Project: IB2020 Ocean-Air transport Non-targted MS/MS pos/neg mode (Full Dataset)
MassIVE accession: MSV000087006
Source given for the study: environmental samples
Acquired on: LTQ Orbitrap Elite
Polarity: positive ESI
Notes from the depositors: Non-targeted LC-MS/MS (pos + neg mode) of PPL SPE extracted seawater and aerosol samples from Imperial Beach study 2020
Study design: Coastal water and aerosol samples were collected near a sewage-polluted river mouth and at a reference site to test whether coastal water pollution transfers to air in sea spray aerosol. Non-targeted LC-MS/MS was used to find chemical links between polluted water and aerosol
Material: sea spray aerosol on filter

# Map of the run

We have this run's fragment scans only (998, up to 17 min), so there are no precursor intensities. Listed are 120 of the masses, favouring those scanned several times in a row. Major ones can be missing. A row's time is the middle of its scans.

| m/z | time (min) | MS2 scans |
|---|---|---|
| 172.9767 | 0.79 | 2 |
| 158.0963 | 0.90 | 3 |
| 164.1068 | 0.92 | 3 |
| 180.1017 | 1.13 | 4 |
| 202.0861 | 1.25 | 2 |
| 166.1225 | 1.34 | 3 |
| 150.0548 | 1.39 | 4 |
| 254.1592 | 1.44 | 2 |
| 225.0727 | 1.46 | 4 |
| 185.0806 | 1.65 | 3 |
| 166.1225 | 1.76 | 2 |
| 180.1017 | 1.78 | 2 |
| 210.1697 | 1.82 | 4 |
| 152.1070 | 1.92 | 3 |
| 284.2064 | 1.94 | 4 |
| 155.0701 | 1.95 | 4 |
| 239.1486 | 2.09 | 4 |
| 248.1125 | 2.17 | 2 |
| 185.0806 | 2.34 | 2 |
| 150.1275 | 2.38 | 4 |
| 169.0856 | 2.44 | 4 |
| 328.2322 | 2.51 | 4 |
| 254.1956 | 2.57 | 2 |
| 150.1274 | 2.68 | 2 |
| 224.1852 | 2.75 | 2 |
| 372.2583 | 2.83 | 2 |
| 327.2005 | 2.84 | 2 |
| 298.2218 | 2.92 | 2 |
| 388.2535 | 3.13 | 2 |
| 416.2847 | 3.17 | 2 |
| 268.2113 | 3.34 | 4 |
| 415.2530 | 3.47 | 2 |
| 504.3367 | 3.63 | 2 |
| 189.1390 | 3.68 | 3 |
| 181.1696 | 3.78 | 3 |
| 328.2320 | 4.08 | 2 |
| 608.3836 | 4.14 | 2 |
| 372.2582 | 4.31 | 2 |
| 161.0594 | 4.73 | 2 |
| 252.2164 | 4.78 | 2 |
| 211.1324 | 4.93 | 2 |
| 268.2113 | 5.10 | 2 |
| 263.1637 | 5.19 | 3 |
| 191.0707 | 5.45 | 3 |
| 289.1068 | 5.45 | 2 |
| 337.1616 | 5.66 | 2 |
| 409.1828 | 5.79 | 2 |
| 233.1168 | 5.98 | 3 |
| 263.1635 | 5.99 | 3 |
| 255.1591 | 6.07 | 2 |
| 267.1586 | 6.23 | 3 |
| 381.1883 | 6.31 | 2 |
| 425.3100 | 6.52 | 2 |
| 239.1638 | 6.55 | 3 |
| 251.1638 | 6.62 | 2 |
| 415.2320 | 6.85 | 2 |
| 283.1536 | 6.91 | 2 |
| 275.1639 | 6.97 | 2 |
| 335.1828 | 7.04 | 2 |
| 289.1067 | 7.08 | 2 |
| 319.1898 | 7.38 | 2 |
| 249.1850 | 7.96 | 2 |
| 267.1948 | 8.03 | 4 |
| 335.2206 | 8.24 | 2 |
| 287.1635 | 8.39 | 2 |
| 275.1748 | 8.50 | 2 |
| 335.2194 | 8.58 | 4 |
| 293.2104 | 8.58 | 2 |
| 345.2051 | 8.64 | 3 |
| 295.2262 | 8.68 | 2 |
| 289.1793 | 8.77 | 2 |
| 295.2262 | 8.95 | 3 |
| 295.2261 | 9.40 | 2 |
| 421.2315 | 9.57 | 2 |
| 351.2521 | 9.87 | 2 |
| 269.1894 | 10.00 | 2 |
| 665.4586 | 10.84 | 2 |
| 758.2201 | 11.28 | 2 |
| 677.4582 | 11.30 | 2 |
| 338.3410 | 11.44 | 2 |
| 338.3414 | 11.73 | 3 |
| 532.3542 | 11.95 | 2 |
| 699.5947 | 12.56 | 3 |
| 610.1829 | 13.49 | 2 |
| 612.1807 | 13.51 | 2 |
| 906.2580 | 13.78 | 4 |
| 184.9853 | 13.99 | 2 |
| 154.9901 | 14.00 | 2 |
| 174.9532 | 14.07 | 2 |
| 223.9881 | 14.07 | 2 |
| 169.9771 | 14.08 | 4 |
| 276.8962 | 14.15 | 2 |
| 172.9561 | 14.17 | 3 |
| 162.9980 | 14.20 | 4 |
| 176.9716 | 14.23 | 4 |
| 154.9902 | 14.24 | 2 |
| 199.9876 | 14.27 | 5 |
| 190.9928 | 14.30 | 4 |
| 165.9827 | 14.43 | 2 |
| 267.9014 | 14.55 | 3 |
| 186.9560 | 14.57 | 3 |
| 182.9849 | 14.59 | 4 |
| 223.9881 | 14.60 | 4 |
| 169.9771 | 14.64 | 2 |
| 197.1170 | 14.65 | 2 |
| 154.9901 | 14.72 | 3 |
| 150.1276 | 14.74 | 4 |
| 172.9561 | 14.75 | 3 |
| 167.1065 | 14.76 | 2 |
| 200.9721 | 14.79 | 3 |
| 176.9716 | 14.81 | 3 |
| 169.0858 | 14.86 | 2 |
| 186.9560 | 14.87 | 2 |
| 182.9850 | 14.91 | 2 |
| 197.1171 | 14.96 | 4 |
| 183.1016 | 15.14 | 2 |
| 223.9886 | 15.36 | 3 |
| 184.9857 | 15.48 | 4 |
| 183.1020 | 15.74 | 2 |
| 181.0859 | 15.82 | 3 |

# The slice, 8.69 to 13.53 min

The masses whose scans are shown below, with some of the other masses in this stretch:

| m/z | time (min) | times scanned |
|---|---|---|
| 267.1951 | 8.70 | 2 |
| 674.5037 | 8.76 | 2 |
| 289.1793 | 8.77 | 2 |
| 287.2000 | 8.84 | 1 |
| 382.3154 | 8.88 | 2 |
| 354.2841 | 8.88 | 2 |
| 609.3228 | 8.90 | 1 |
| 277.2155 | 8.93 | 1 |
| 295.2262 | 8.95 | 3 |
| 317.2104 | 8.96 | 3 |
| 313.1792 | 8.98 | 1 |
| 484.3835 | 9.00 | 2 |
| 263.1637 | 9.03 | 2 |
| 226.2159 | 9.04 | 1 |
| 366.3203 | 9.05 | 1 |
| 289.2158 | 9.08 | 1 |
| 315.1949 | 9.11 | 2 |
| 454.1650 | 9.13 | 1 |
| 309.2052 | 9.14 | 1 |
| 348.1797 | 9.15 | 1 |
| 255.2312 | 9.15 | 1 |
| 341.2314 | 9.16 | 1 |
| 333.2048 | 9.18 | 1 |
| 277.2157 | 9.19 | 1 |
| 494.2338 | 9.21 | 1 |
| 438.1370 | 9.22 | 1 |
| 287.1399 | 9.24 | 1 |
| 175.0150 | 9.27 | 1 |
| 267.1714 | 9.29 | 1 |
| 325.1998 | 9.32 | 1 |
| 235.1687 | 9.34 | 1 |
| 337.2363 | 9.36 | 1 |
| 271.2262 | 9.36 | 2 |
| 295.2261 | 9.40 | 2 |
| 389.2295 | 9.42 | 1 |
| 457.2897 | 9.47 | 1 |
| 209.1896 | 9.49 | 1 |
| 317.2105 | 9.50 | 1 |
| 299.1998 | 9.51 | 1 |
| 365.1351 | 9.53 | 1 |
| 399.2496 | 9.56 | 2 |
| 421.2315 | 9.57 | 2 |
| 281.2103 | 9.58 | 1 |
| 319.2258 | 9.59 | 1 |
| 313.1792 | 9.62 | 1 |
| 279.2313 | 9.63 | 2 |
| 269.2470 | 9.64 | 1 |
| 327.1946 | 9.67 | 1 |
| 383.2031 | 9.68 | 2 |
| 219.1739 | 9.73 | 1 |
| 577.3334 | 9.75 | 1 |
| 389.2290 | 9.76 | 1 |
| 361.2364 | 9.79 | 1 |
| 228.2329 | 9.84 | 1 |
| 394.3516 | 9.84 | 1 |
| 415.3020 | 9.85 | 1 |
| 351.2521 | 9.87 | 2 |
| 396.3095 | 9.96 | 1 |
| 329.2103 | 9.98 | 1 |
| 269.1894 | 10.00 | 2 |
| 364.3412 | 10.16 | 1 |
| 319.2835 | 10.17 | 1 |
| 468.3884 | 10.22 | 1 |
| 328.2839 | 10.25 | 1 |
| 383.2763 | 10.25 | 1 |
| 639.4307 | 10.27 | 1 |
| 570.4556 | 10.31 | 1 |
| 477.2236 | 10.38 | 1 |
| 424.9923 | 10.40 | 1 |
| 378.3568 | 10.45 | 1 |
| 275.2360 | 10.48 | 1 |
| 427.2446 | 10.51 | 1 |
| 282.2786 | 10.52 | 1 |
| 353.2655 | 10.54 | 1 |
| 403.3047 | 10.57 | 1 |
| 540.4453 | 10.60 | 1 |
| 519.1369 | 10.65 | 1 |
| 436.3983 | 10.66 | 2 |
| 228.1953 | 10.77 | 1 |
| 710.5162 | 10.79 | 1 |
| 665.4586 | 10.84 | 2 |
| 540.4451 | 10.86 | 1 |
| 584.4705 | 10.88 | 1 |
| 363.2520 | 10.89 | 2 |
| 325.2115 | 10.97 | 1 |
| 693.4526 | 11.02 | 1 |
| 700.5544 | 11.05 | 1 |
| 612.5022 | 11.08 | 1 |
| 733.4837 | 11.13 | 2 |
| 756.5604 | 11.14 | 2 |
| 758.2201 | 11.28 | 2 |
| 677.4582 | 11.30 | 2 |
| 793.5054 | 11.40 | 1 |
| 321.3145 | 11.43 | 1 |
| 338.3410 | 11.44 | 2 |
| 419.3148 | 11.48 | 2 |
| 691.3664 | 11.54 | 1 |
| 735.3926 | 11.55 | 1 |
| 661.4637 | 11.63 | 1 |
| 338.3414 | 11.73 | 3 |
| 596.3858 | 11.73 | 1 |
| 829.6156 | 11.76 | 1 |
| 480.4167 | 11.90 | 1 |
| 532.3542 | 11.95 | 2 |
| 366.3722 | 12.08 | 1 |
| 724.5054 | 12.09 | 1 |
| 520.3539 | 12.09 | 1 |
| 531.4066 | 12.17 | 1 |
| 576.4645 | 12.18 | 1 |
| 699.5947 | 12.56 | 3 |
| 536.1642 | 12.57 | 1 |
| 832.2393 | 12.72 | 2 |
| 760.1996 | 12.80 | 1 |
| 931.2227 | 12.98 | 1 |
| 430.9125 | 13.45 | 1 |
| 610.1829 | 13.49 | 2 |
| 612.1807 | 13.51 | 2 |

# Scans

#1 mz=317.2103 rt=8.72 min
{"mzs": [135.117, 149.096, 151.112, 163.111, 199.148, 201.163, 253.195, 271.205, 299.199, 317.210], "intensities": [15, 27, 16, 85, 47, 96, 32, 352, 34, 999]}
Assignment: Composition C20H29O3+; not identified further. Confidence 1.00. Class: Prenol lipids.
Peak formulas, by exact mass:
- 135.117 C10H15+
- 149.096 C10H13O+
- 151.112 C10H15O+
- 163.111 C11H15O+
- 199.148 C15H19+
- 201.163 C15H21+
- 253.195 C19H25+
- 271.205 C19H27O+
- 299.199 C20H27O2+
- 317.210 C20H29O3+ (precursor)

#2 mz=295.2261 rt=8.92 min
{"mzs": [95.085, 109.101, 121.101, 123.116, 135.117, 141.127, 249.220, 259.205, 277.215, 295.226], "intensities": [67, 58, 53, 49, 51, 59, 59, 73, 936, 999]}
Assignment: Ion C18H31O3+, likely [M+H]+ of C18H30O3; structure open. Confidence 0.70.
Peak formulas, by exact mass:
- 95.085 C7H11+
- 109.101 C8H13+
- 121.101 C9H13+
- 123.116 C9H15+
- 135.117 C10H15+
- 141.127 C9H17O+
- 249.220 C17H29O+
- 259.205 C18H27O+
- 277.215 C18H29O2+
- 295.226 C18H31O3+ (precursor)

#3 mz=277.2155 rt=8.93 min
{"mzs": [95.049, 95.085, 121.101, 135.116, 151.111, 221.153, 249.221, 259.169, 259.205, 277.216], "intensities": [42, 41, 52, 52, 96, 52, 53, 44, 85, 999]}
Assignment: Elutes with scan 2, and the two masses fit one molecule, C18H30O3, as [M+H]+ there and [M+H-H2O]+ here. The ion is then C18H29O2+.
Peak formulas, by exact mass:
- 95.049 C6H7O+
- 95.085 C7H11+
- 121.101 C9H13+
- 135.116 C10H15+
- 151.111 C10H15O+
- 221.153 C14H21O2+
- 249.221 C17H29O+
- 259.205 C18H27O+
- 277.216 C18H29O2+ (precursor)

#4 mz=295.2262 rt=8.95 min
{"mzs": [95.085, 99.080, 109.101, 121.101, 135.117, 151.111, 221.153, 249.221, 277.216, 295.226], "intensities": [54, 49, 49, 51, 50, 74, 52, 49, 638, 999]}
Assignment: Ion C18H31O3+, likely [M+H]+ of C18H30O3; structure open. Confidence 0.99.
Peak formulas, by exact mass:
- 95.085 C7H11+
- 99.080 C6H11O+
- 109.101 C8H13+
- 121.101 C9H13+
- 135.117 C10H15+
- 151.111 C10H15O+
- 221.153 C14H21O2+
- 249.221 C17H29O+
- 277.216 C18H29O2+
- 295.226 C18H31O3+ (precursor)

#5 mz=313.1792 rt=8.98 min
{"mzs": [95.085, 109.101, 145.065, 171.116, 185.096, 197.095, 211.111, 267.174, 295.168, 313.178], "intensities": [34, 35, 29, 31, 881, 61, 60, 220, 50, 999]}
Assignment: Composition C20H25O3+; not identified further. Confidence 1.00. Class: Prenol lipids.
Peak formulas, by exact mass:
- 185.096 C13H13O+
- 197.095 C14H13O+
- 211.111 C15H15O+
- 267.174 C19H23O+
- 295.168 C20H23O2+
- 313.178 C20H25O3+ (precursor)

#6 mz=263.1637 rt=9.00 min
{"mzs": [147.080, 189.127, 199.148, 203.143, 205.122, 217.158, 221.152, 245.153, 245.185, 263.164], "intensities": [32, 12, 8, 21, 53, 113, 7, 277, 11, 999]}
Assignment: Composition C16H23O3+; not identified further. Confidence 1.00.
Peak formulas, by exact mass:
- 147.080 C10H11O+
- 189.127 C13H17O+
- 203.143 C14H19O+
- 205.122 C13H17O2+
- 217.158 C15H21O+
- 245.153 C16H21O2+
- 263.164 C16H23O3+ (precursor)

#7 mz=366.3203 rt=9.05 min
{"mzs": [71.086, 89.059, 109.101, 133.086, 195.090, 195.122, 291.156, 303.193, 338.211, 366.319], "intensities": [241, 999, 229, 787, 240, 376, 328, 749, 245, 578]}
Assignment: By mass alone: 133.086 C6H13O3+, 109.101 C8H13+, 89.059 C4H9O2+, 71.086 C5H11+. Often a marker: 133.086 (polyethylene glycol unit), 89.059 (polyethylene glycol unit); isomers are possible. No formula scored well. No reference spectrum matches.

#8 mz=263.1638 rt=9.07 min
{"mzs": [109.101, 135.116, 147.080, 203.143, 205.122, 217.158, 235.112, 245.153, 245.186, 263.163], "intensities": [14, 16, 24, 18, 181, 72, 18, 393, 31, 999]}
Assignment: Composition C16H23O3+; not identified further. Confidence 1.00.
Peak formulas, by exact mass:
- 135.116 C10H15+
- 147.080 C10H11O+
- 203.143 C14H19O+
- 205.122 C13H17O2+
- 217.158 C15H21O+
- 245.153 C16H21O2+
- 263.163 C16H23O3+ (precursor)

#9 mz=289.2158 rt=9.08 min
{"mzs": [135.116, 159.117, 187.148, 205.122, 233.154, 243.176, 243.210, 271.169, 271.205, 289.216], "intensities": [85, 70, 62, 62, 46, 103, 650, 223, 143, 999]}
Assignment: Composition C19H29O2+; not identified further. Confidence 1.00.
Peak formulas, by exact mass:
- 135.116 C10H15+
- 159.117 C12H15+
- 187.148 C14H19+
- 205.122 C13H17O2+
- 233.154 C15H21O2+
- 243.210 C18H27+
- 271.205 C19H27O+
- 289.216 C19H29O2+ (precursor)

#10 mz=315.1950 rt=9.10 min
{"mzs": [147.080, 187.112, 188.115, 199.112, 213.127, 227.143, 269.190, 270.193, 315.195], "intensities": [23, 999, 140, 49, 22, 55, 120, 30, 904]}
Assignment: Neutral formula C20H26O3 ([M+H]+); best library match 1,4a-dimethyl-9-oxo-7-propan-2-yl-3,4,10,10a-tetrahydro-2H-phenanthrene-1-carboxylic acid, SMILES CC(C)c1ccc2c(c1)C(=O)CC1C(C)(C(=O)O)CCCC21C. Isomers are not excluded. (Lipids and lipid-like molecules > Prenol lipids).
Peak formulas, by exact mass:
- 147.080 C10H11O+
- 187.112 C13H15O+
- 199.112 C14H15O+
- 213.127 C15H17O+
- 227.143 C16H19O+
- 269.190 C19H25O+
- 315.195 C20H27O3+ (precursor)

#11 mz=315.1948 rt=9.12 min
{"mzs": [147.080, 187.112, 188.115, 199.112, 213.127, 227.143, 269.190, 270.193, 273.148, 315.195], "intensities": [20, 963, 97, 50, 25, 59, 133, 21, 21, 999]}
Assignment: Putatively 1,4a-dimethyl-9-oxo-7-propan-2-yl-3,4,10,10a-tetrahydro-2H-phenanthrene-1-carboxylic acid (C20H26O3, [M+H]+): CC(C)c1ccc2c(c1)C(=O)CC1C(C)(C(=O)O)CCCC21C. Belongs to Prenol lipids.
Peak formulas, by exact mass:
- 147.080 C10H11O+
- 187.112 C13H15O+
- 199.112 C14H15O+
- 213.127 C15H17O+
- 227.143 C16H19O+
- 269.190 C19H25O+
- 273.148 C17H21O3+
- 315.195 C20H27O3+ (precursor)

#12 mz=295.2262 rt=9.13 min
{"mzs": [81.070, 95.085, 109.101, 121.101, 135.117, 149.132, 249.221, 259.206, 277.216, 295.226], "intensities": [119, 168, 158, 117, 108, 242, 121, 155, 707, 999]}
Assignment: Ion C18H31O3+, likely [M+H]+ of C18H30O3; structure open. Confidence 0.85.
Structure candidates for C18H30O3 [M+H]+, most likely first:
- 13-(3-oxocyclopenten-1-yl)tridecanoic acid, O=C(O)CCCCCCCCCCCCC1=CC(=O)CC1: 0.08
- CCCCCC1=C(CCCCCCCC(=O)O)CCC1=O (in silico): 0.04
- 8-((1R,5S)-2-oxo-5-pentylcyclopent-3-en-1-yl)octanoic acid, CCCCCC1C=CC(=O)C1CCCCCCCC(=O)O: 0.04
- none of these: 0.84
Peak formulas, by exact mass:
- 81.070 C6H9+
- 95.085 C7H11+
- 109.101 C8H13+
- 121.101 C9H13+
- 135.117 C10H15+
- 149.132 C11H17+
- 249.221 C17H29O+
- 277.216 C18H29O2+
- 295.226 C18H31O3+ (precursor)

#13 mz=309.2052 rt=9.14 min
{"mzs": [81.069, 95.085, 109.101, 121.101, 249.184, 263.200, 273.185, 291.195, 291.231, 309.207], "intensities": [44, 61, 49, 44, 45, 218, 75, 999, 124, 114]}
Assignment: Composition C18H29O4+; not identified further. Confidence 0.99.
Peak formulas, by exact mass:
- 81.069 C6H9+
- 95.085 C7H11+
- 109.101 C8H13+
- 121.101 C9H13+
- 249.184 C16H25O2+
- 263.200 C17H27O2+
- 273.185 C18H25O2+
- 291.195 C18H27O3+
- 309.207 C18H29O4+ (precursor)

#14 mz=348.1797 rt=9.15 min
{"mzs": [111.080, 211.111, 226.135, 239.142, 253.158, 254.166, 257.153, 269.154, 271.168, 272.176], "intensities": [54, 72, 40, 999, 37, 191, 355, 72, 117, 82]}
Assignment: Ion formula probably C19H26NO5+. Confidence 0.81.
Peak formulas, by exact mass:
- 111.080 C7H11O+
- 211.111 C15H15O+
- 239.142 C17H19O+
- 254.166 C18H22O+•
- 257.153 C17H21O2+
- 271.168 C18H23O2+

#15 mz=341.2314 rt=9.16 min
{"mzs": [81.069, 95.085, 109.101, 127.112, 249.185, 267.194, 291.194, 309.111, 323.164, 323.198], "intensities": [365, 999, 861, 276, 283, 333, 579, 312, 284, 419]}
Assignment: By mass alone: 109.101 C8H13+, 95.085 C7H11+, 81.069 C6H9+. Formula candidates: C19H33O5+, score 0.29. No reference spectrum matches.

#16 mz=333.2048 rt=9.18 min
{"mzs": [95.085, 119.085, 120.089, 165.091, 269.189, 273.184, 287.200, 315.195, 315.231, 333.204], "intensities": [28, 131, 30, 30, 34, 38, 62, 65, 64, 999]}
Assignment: Ion C20H29O4+, likely [M+H]+ of C20H28O4; structure open. Confidence 0.84.
Structure candidates for C20H28O4 [M+H]+, most likely first:
- Gibberellin A12, C=C1CC23CC1CCC2C1(C)CCCC(C)(C(=O)O)C1C3C(=O)O: 0.27
- none of these: 0.73
Peak formulas, by exact mass:
- 95.085 C7H11+
- 119.085 C9H11+
- 165.091 C10H13O2+
- 269.189 C19H25O+
- 273.184 C18H25O2+
- 287.200 C19H27O2+
- 315.195 C20H27O3+
- 333.204 C20H29O4+ (precursor)

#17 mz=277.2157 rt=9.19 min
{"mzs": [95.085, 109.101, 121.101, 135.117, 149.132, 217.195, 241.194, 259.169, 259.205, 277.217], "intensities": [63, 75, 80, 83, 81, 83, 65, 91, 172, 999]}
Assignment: Composition C18H29O2+; not identified further. Confidence 1.00.
Peak formulas, by exact mass:
- 95.085 C7H11+
- 109.101 C8H13+
- 121.101 C9H13+
- 135.117 C10H15+
- 149.132 C11H17+
- 217.195 C16H25+
- 241.194 C18H25+
- 259.205 C18H27O+
- 277.217 C18H29O2+ (precursor)

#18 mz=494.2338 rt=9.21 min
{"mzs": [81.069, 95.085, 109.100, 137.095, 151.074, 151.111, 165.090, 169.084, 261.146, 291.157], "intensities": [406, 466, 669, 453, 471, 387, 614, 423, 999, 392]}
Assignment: By mass alone: 95.085 C7H11+, 81.069 C6H9+. No formula scored well. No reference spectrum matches.

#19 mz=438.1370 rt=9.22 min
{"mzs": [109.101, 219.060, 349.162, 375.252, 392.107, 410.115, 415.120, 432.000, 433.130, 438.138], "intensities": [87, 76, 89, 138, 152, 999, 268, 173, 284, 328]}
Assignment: By mass alone: 109.101 C8H13+. No formula scored well. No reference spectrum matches.

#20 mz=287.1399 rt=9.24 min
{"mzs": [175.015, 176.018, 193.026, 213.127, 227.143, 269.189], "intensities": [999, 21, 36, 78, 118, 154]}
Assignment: Formula candidates: C14H24O4P+, score 0.59; C19H20NaO+, score 0.14. If right, neutral C14H23O4P, [M+H]+. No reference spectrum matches.

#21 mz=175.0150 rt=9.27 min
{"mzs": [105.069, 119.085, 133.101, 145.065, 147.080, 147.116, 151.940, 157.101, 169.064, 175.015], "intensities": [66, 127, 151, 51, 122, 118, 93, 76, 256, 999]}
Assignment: No formula scored well. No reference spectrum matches.

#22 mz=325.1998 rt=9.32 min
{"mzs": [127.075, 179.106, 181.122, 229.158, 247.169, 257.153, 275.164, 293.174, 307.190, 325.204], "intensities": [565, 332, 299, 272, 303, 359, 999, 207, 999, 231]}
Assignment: Composition C18H29O5+; not identified further. Confidence 1.00.
Peak formulas, by exact mass:
- 127.075 C7H11O2+
- 179.106 C11H15O2+
- 181.122 C11H17O2+
- 229.158 C16H21O+
- 247.169 C16H23O2+
- 257.153 C17H21O2+
- 275.164 C17H23O3+
- 293.174 C17H25O4+
- 307.190 C18H27O4+

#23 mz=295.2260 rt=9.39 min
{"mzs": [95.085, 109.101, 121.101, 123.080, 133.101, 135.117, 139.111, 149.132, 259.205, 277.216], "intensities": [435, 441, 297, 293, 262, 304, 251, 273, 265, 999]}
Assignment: Composition C18H31O3+; not identified further. Confidence 1.00.
Peak formulas, by exact mass:
- 95.085 C7H11+
- 109.101 C8H13+
- 121.101 C9H13+
- 123.080 C8H11O+
- 133.101 C10H13+
- 135.117 C10H15+
- 139.111 C9H15O+
- 149.132 C11H17+
- 259.205 C18H27O+
- 277.216 C18H29O2+

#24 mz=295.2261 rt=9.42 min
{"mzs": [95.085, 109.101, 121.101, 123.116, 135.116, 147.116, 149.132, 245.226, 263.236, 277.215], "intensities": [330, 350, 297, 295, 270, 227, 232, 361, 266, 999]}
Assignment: Level 3: related to FA 18:2, with +O -H2 (+13.9793 Da). Formula C18H30O3, [M+H]+. Treat the relationship as a lead only.
Peak formulas, by exact mass:
- 95.085 C7H11+
- 109.101 C8H13+
- 121.101 C9H13+
- 123.116 C9H15+
- 135.116 C10H15+
- 147.116 C11H15+
- 149.132 C11H17+
- 277.215 C18H29O2+

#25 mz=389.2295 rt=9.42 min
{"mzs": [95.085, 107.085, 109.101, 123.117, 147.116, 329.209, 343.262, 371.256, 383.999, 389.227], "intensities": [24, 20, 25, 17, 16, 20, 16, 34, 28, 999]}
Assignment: Ion formula probably C21H34NaO5+. A better scan would help confirm this. Confidence 0.82.
Peak formulas, by exact mass:
- 95.085 C7H11+
- 107.085 C8H11+
- 109.101 C8H13+
- 123.117 C9H15+
- 147.116 C11H15+
- 329.209 C19H30NaO3+
- 389.227 C21H34NaO5+ (precursor)

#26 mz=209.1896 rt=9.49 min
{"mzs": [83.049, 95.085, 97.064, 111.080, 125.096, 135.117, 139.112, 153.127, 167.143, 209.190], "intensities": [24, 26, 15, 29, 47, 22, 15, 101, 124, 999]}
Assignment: Composition C14H25O+; not identified further. Confidence 1.00.
Peak formulas, by exact mass:
- 83.049 C5H7O+
- 95.085 C7H11+
- 97.064 C6H9O+
- 111.080 C7H11O+
- 125.096 C8H13O+
- 135.117 C10H15+
- 139.112 C9H15O+
- 153.127 C10H17O+
- 167.143 C11H19O+
- 209.190 C14H25O+ (precursor)

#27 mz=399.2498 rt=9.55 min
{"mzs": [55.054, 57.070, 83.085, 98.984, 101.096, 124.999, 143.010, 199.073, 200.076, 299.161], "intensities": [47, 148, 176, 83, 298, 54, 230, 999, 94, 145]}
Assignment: Putatively Tri(butoxyethyl)phosphate (C18H39O7P, [M+H]+): CCCCOCCOP(=O)(OCCOCCCC)OCCOCCCC. Belongs to Organic acids and derivatives / Organic phosphoric acids and derivatives.
Peak formulas, by exact mass:
- 57.070 C4H9+
- 83.085 C6H11+
- 98.984 H4O4P+
- 101.096 C6H13O+
- 124.999 C2H6O4P+
- 143.010 C2H8O5P+
- 199.073 C6H16O5P+
- 299.161 C12H28O6P+

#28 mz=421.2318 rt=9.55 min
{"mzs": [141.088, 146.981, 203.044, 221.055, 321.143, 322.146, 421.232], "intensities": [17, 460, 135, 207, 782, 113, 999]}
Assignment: Comes out with scan 27, and the two masses fit one molecule, C18H39O7P, as [M+H]+ there and [M+Na]+ here. That would make the ion C18H39NaO7P+.
Structure candidates for C18H39O7P [M+Na]+, most likely first:
- Tri(butoxyethyl)phosphate, CCCCOCCOP(=O)(OCCOCCCC)OCCOCCCC: 0.17
- none of these: 0.83
Peak formulas, by exact mass:
- 146.981 C2H5NaO4P+
- 203.044 C6H13NaO4P+
- 221.055 C6H15NaO5P+
- 321.143 C12H27NaO6P+
- 421.232 C18H39NaO7P+ (precursor)

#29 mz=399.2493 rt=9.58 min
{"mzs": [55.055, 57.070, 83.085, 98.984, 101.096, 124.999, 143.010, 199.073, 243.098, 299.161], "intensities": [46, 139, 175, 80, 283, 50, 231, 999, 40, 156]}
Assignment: [M+H]+ of Tri(butoxyethyl)phosphate (C18H39O7P); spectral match. CCCCOCCOP(=O)(OCCOCCCC)OCCOCCCC. Belongs to Organic acids and derivatives > Organic phosphoric acids and derivatives.
Peak formulas, by exact mass:
- 57.070 C4H9+
- 83.085 C6H11+
- 98.984 H4O4P+
- 101.096 C6H13O+
- 124.999 C2H6O4P+
- 143.010 C2H8O5P+
- 199.073 C6H16O5P+
- 243.098 C8H20O6P+
- 299.161 C12H28O6P+

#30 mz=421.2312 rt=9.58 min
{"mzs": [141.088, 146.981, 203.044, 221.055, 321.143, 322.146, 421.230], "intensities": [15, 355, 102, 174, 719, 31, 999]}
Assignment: Comes out with scan 27, and the two masses fit one molecule, C18H39O7P, as [M+H]+ there and [M+Na]+ here. The ion is then C18H39NaO7P+.
Structure candidates for C18H39O7P [M+Na]+, most likely first:
- Tri(butoxyethyl)phosphate, CCCCOCCOP(=O)(OCCOCCCC)OCCOCCCC: 0.17
- none of these: 0.83
Peak formulas, by exact mass:
- 146.981 C2H5NaO4P+
- 203.044 C6H13NaO4P+
- 221.055 C6H15NaO5P+
- 321.143 C12H27NaO6P+
- 421.230 C18H39NaO7P+ (precursor)

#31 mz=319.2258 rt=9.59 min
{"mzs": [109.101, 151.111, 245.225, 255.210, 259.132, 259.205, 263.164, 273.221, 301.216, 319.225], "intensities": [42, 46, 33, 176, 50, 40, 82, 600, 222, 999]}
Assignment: Ion C20H31O3+, likely [M+H]+ of C20H30O3; structure open. Confidence 0.77. Class: Prenol lipids.
Structure candidates, most likely first:
- Isosteviol, CC12CCC3C(CCC4C(C)(C(=O)O)CCCC34C)(CC1=O)C2 as [M+H]+: 0.12
- Steviol, C=C1CC23CCC4C(C)(C(=O)O)CCCC4(C)C2CCC1(O)C3 as [M+H]+: 0.09
- C=C1CCC2C(C)(C(=O)O)CCCC2(C)C1CCC(=CCO)CO as [M+H-H2O]+: 0.07
- CC(C)C1=CC2(O)CCC3C(C)(C)CCCC34C(=O)OC24CC1 as [M+H]+: 0.05
- none of these: 0.67
Peak formulas, by exact mass:
- 109.101 C8H13+
- 151.111 C10H15O+
- 245.225 C18H29+
- 255.210 C19H27+
- 259.205 C18H27O+
- 263.164 C16H23O3+
- 273.221 C19H29O+
- 301.216 C20H29O2+
- 319.225 C20H31O3+ (precursor)

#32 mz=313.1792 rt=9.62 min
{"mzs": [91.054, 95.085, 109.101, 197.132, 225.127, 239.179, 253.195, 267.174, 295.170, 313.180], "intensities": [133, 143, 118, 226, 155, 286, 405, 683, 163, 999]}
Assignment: Composition C20H25O3+; not identified further. Confidence 0.99.
Peak formulas, by exact mass:
- 91.054 C7H7+
- 95.085 C7H11+
- 109.101 C8H13+
- 197.132 C15H17+
- 225.127 C16H17O+
- 239.179 C18H23+
- 267.174 C19H23O+
- 313.180 C20H25O3+ (precursor)

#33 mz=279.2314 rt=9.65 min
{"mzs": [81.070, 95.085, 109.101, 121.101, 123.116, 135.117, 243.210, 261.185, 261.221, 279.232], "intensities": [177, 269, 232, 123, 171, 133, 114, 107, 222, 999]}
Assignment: Level 3: C18H30O2 | [M+H]+ | FA 18:3 or isomer. Belongs to fatty acid.
Peak formulas, by exact mass:
- 81.070 C6H9+
- 95.085 C7H11+
- 109.101 C8H13+
- 121.101 C9H13+
- 123.116 C9H15+
- 135.117 C10H15+
- 243.210 C18H27+
- 261.221 C18H29O+
- 279.232 C18H31O2+ (precursor)

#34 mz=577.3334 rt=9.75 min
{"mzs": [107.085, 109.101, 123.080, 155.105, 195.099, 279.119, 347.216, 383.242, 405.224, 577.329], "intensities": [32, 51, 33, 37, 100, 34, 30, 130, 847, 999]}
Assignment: By mass alone: 109.101 C8H13+. No formula scored well. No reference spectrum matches.

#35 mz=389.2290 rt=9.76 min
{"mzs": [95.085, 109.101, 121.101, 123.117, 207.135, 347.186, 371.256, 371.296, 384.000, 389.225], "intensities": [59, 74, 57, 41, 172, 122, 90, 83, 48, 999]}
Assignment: By mass alone: 121.101 C9H13+, 109.101 C8H13+, 95.085 C7H11+. No formula scored well. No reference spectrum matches.

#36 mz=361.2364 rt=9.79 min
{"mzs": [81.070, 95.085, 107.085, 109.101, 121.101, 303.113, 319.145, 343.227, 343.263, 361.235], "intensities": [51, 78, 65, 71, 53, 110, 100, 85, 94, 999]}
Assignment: Composition C22H33O4+; not identified further. Confidence 0.99.
Peak formulas, by exact mass:
- 81.070 C6H9+
- 95.085 C7H11+
- 107.085 C8H11+
- 109.101 C8H13+
- 121.101 C9H13+
- 361.235 C22H33O4+ (precursor)

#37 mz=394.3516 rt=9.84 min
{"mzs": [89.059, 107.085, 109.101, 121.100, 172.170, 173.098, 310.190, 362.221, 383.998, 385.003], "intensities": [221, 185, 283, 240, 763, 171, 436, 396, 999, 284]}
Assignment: Ion formula probably C21H48NO5+. A better scan would help confirm this.

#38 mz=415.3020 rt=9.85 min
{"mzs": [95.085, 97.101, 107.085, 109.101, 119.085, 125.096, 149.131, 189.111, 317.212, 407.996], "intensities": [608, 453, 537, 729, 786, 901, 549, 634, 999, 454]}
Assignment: Composition C21H44NaO6+; not identified further. Confidence 0.93. Class: Organooxygen compounds. This ion alone may not settle the call.
Peak formulas, by exact mass:
- 95.085 C7H11+
- 97.101 C7H13+
- 107.085 C8H11+
- 109.101 C8H13+
- 119.085 C9H11+
- 125.096 C8H13O+
- 189.111 C9H17O4+

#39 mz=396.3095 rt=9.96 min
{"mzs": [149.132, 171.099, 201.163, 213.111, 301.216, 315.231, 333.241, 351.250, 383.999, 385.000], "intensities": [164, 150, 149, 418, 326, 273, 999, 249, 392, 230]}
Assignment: Ion formula probably C23H42NO4+. Confidence 0.81.
Peak formulas, by exact mass:
- 149.132 C11H17+
- 201.163 C15H21+
- 213.111 C11H17O4+
- 301.216 C20H29O2+
- 315.231 C21H31O2+
- 333.241 C21H33O3+

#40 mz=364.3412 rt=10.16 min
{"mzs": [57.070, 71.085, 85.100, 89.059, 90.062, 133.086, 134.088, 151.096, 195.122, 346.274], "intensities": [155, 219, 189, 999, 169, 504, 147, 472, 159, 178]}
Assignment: [M+NH4]+ of C20H42O4; a weak lead is 2-[2-(2-tetradecoxyethoxy)ethoxy]ethanol, CCCCCCCCCCCCCCOCCOCCOCCO or something close to it. Confidence 0.66. Class: Organooxygen compounds.
Peak formulas, by exact mass:
- 57.070 C4H9+
- 71.085 C5H11+
- 85.100 C6H13+
- 151.096 C6H15O4+

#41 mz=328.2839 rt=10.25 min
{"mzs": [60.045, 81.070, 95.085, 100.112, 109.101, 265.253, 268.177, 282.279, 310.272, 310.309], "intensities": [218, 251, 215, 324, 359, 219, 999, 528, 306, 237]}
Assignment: Ion C19H38NO3+, likely [M+H]+ of C19H37NO3; structure open.

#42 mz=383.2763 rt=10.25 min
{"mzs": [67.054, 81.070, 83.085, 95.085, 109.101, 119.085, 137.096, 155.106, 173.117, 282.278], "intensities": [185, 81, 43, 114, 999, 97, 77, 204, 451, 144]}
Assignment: By mass alone: 173.117 C9H17O3+, 155.106 C9H15O2+, 137.096 C9H13O+, 119.085 C9H11+, 109.101 C8H13+, 95.085 C7H11+, 81.070 C6H9+, 67.054 C5H7+. Formula candidates: C20H40NaO5+, score 0.10. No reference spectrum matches.

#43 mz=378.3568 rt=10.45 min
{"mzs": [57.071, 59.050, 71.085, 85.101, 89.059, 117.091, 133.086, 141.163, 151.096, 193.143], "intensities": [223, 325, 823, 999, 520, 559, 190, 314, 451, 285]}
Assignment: [M+NH4]+ of C21H44O4; a weak lead is 2-[2-(2-pentadecoxyethoxy)ethoxy]ethanol, CCCCCCCCCCCCCCCOCCOCCOCCO or something close to it. Confidence 0.50.
Structure candidates for C21H44O4 [M+NH4]+, most likely first:
- 2-[2-(2-pentadecoxyethoxy)ethoxy]ethanol, CCCCCCCCCCCCCCCOCCOCCOCCO: 0.28
- none of these: 0.72
Peak formulas, by exact mass:
- 57.071 C4H9+
- 59.050 C3H7O+
- 71.085 C5H11+
- 85.101 C6H13+
- 117.091 C6H13O2+
- 141.163 C10H21+
- 151.096 C6H15O4+
- 193.143 C9H21O4+

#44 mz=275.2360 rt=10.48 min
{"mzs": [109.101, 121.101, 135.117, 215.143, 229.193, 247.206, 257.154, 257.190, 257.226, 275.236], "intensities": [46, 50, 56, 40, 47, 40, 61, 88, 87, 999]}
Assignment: Composition C19H31O+; not identified further. Confidence 1.00.
Peak formulas, by exact mass:
- 109.101 C8H13+
- 121.101 C9H13+
- 135.117 C10H15+
- 229.193 C17H25+
- 257.226 C19H29+
- 275.236 C19H31O+ (precursor)

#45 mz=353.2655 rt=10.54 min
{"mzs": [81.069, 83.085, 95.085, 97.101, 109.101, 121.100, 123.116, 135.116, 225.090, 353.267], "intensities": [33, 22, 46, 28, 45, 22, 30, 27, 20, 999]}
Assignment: By mass alone: 123.116 C9H15+, 121.100 C9H13+, 109.101 C8H13+, 97.101 C7H13+, 95.085 C7H11+, 83.085 C6H11+, 81.069 C6H9+. No formula scored well. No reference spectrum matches.

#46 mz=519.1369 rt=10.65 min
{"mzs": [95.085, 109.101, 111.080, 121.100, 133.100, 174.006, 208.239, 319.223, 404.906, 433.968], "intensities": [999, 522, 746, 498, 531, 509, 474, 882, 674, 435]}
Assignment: Reads as siloxane background ion. A better scan would help confirm this. Confidence 0.93.

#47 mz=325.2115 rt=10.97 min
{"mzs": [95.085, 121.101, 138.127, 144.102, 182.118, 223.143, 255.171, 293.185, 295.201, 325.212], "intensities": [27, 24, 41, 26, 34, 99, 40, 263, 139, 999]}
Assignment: Ion C17H29N2O4+, likely [M+H]+ of C17H28N2O4; structure open. Confidence 0.83.
Peak formulas, by exact mass:
- 95.085 C7H11+
- 121.101 C9H13+
- 138.127 C9H16N+
- 144.102 C7H14NO2+
- 182.118 C10H16NO2+
- 223.143 C12H19N2O2+
- 293.185 C16H25N2O3+
- 295.201 C16H27N2O3+
- 325.212 C17H29N2O4+ (precursor)

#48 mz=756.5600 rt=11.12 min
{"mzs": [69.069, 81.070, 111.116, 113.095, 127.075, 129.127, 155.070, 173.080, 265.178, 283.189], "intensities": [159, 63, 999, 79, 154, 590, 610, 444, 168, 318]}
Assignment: Ion formula probably C42H78NO10+. Confidence 0.51.
Peak formulas, by exact mass:
- 69.069 C5H9+
- 81.070 C6H9+
- 111.116 C8H15+
- 113.095 C7H13O+
- 127.075 C7H11O2+
- 129.127 C8H17O+
- 155.070 C8H11O3+
- 173.080 C8H13O4+
- 283.189 C16H27O4+

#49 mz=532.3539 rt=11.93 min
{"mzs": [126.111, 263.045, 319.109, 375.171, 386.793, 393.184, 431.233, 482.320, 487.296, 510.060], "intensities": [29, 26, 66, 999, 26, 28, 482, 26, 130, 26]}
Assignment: Mass differences fit C2H7N to 487.296. Formula candidates: C31H51NO4P+, score 0.29. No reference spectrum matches.

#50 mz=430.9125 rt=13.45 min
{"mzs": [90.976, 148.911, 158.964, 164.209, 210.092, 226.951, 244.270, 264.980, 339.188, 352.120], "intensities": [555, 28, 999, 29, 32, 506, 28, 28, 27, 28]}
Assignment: Reads as salt cluster ion. Confidence 0.84.

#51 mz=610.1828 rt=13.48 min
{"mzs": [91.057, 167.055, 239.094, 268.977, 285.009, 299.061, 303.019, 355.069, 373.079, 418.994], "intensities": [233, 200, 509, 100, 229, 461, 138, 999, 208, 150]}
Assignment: Reads as siloxane background ion. Confidence 0.95.

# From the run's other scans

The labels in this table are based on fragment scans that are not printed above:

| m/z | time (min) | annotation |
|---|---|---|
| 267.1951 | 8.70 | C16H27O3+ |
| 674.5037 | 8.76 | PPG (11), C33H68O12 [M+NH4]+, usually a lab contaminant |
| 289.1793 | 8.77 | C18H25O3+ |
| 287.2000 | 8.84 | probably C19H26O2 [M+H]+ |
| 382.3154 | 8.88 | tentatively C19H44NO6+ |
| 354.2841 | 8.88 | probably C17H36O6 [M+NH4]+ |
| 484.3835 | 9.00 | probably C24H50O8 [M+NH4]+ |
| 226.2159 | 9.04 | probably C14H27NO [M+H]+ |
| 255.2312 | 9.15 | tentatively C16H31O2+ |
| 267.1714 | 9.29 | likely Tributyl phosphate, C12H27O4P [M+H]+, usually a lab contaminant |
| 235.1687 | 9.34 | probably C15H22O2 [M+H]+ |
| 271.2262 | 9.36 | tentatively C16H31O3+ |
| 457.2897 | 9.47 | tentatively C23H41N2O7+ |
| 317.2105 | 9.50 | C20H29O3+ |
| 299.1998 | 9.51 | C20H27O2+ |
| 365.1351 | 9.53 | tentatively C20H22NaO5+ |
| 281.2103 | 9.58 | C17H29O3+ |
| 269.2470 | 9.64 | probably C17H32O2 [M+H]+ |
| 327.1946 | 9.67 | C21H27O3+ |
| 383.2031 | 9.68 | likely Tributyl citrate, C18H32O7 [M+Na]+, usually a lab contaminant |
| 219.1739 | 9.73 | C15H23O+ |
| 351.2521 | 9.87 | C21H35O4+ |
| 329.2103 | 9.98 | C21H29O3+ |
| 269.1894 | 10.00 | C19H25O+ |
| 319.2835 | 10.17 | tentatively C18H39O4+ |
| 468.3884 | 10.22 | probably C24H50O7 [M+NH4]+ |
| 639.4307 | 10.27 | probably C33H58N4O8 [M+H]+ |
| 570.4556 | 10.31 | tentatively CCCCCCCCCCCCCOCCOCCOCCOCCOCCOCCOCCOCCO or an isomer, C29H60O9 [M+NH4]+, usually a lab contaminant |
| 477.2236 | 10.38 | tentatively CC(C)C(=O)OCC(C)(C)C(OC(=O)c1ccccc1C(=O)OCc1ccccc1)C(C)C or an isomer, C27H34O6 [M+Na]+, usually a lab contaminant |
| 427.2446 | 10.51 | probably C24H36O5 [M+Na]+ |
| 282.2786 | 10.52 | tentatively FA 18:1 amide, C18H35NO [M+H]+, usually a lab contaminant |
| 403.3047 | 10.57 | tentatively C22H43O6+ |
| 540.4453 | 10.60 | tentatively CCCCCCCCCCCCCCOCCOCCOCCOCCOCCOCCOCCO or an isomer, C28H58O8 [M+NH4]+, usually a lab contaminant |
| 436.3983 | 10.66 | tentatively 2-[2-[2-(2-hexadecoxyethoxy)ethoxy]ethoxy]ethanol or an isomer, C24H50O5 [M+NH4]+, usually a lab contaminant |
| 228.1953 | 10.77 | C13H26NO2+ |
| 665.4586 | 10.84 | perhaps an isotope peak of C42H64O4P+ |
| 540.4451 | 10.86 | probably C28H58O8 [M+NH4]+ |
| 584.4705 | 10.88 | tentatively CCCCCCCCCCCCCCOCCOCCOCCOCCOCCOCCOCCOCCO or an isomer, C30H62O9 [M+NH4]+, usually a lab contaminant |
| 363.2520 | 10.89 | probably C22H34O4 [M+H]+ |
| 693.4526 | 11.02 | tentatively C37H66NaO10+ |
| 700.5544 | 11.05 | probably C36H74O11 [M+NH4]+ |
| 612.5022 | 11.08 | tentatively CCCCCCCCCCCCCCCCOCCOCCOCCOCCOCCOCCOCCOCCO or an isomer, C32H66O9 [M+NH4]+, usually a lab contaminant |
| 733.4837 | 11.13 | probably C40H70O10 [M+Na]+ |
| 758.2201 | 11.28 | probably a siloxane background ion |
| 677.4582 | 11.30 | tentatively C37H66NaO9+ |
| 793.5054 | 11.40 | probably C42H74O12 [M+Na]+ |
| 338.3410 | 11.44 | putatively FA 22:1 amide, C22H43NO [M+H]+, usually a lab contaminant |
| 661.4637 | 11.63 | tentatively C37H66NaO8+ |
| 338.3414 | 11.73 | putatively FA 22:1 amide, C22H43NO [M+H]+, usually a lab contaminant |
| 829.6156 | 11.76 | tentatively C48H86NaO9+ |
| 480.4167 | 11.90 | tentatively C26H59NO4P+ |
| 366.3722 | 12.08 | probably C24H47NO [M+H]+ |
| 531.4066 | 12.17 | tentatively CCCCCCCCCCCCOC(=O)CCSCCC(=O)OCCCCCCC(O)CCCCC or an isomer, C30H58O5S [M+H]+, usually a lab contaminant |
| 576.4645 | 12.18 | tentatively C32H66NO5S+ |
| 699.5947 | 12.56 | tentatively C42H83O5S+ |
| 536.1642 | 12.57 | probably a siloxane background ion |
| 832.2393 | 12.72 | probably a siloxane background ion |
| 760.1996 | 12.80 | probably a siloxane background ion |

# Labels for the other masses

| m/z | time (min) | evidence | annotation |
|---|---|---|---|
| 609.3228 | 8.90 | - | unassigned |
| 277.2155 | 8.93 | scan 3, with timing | probably [M+H-H2O]+ of the molecule that gives 295.2262 (C18H30O3) |
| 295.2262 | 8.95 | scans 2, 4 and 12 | probably C18H30O3 [M+H]+ |
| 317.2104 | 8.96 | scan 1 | C20H29O3+ |
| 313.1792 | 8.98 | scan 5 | C20H25O3+ |
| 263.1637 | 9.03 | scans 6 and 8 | C16H23O3+ |
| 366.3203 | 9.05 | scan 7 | unassigned |
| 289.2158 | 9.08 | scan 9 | C19H29O2+ |
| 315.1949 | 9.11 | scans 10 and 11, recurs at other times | putatively 1,4a-dimethyl-9-oxo-7-propan-2-yl-3,4,10,10a-tetrahydro-2H-phenanthrene-1-carboxylic acid, C20H26O3 [M+H]+ (perhaps background, or a peak's tail) |
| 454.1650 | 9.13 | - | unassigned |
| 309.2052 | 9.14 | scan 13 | C18H29O4+ |
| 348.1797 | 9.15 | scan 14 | tentatively C19H26NO5+ |
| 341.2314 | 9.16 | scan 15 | unassigned |
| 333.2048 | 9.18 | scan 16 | probably C20H28O4 [M+H]+ |
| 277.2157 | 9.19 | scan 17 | C18H29O2+ |
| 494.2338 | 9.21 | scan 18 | unassigned |
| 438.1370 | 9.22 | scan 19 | unassigned |
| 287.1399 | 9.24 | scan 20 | unassigned |
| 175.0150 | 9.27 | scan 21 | unassigned |
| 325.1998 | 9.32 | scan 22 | C18H29O5+ |
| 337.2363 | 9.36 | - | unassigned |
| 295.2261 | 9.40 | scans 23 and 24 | probably C18H30O3 [M+H]+ |
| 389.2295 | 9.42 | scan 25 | tentatively C21H34NaO5+ |
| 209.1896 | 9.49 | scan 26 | C14H25O+ |
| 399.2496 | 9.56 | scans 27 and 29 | putatively Tri(butoxyethyl)phosphate, C18H39O7P [M+H]+, usually a lab contaminant |
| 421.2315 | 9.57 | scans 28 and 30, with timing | probably [M+Na]+ of the molecule that gives 399.2496 (putatively Tri(butoxyethyl)phosphate), usually a lab contaminant |
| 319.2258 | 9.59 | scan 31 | probably C20H30O3 [M+H]+ |
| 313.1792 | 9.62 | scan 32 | C20H25O3+ |
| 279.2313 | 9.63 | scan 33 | tentatively FA 18:3 or an isomer, C18H30O2 [M+H]+ |
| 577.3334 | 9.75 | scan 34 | unassigned |
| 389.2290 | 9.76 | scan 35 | unassigned |
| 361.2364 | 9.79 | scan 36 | C22H33O4+ |
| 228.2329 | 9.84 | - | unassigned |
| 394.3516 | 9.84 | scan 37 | tentatively C21H48NO5+ |
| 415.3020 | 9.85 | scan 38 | probably C21H44NaO6+ |
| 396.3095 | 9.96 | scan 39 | tentatively C23H42NO4+ |
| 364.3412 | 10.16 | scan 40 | tentatively 2-[2-(2-tetradecoxyethoxy)ethoxy]ethanol or an isomer, C20H42O4 [M+NH4]+, usually a lab contaminant |
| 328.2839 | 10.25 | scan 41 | probably C19H37NO3 [M+H]+ |
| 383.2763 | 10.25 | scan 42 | unassigned |
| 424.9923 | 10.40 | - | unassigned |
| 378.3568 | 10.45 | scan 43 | tentatively 2-[2-(2-pentadecoxyethoxy)ethoxy]ethanol or an isomer, C21H44O4 [M+NH4]+, usually a lab contaminant |
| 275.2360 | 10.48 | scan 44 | C19H31O+ |
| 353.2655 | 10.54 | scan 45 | unassigned |
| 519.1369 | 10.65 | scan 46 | probably a siloxane background ion |
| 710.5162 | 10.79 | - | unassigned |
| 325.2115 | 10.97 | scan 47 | probably C17H28N2O4 [M+H]+ |
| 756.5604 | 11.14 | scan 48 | tentatively C42H78NO10+ |
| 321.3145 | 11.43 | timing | probably [M+H-NH3]+ of the molecule that gives 338.3410 (putatively FA 22:1 amide), usually a lab contaminant |
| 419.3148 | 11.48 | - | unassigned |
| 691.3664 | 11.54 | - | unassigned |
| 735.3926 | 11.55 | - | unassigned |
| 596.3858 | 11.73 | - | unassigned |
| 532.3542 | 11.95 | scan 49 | unassigned |
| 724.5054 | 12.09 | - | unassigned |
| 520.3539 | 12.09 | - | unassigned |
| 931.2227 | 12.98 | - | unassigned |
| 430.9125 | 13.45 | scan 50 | probably a salt cluster ion |
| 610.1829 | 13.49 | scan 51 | probably a siloxane background ion |
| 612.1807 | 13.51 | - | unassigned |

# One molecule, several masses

- At 8.95 min, 2 masses probably come from one molecule, C18H30O3: 295.2262 [M+H]+ and 277.2155 [M+H-H2O]+.
- At 9.56 min, 2 masses probably come from one molecule, putatively Tri(butoxyethyl)phosphate (C18H39O7P), usually a lab contaminant: 399.2496 [M+H]+ and 421.2315 [M+Na]+.
- At 11.44 min, 2 masses probably come from one molecule, putatively FA 22:1 amide (C22H43NO), usually a lab contaminant: 338.3410 [M+H]+ and 321.3145 [M+H-NH3]+.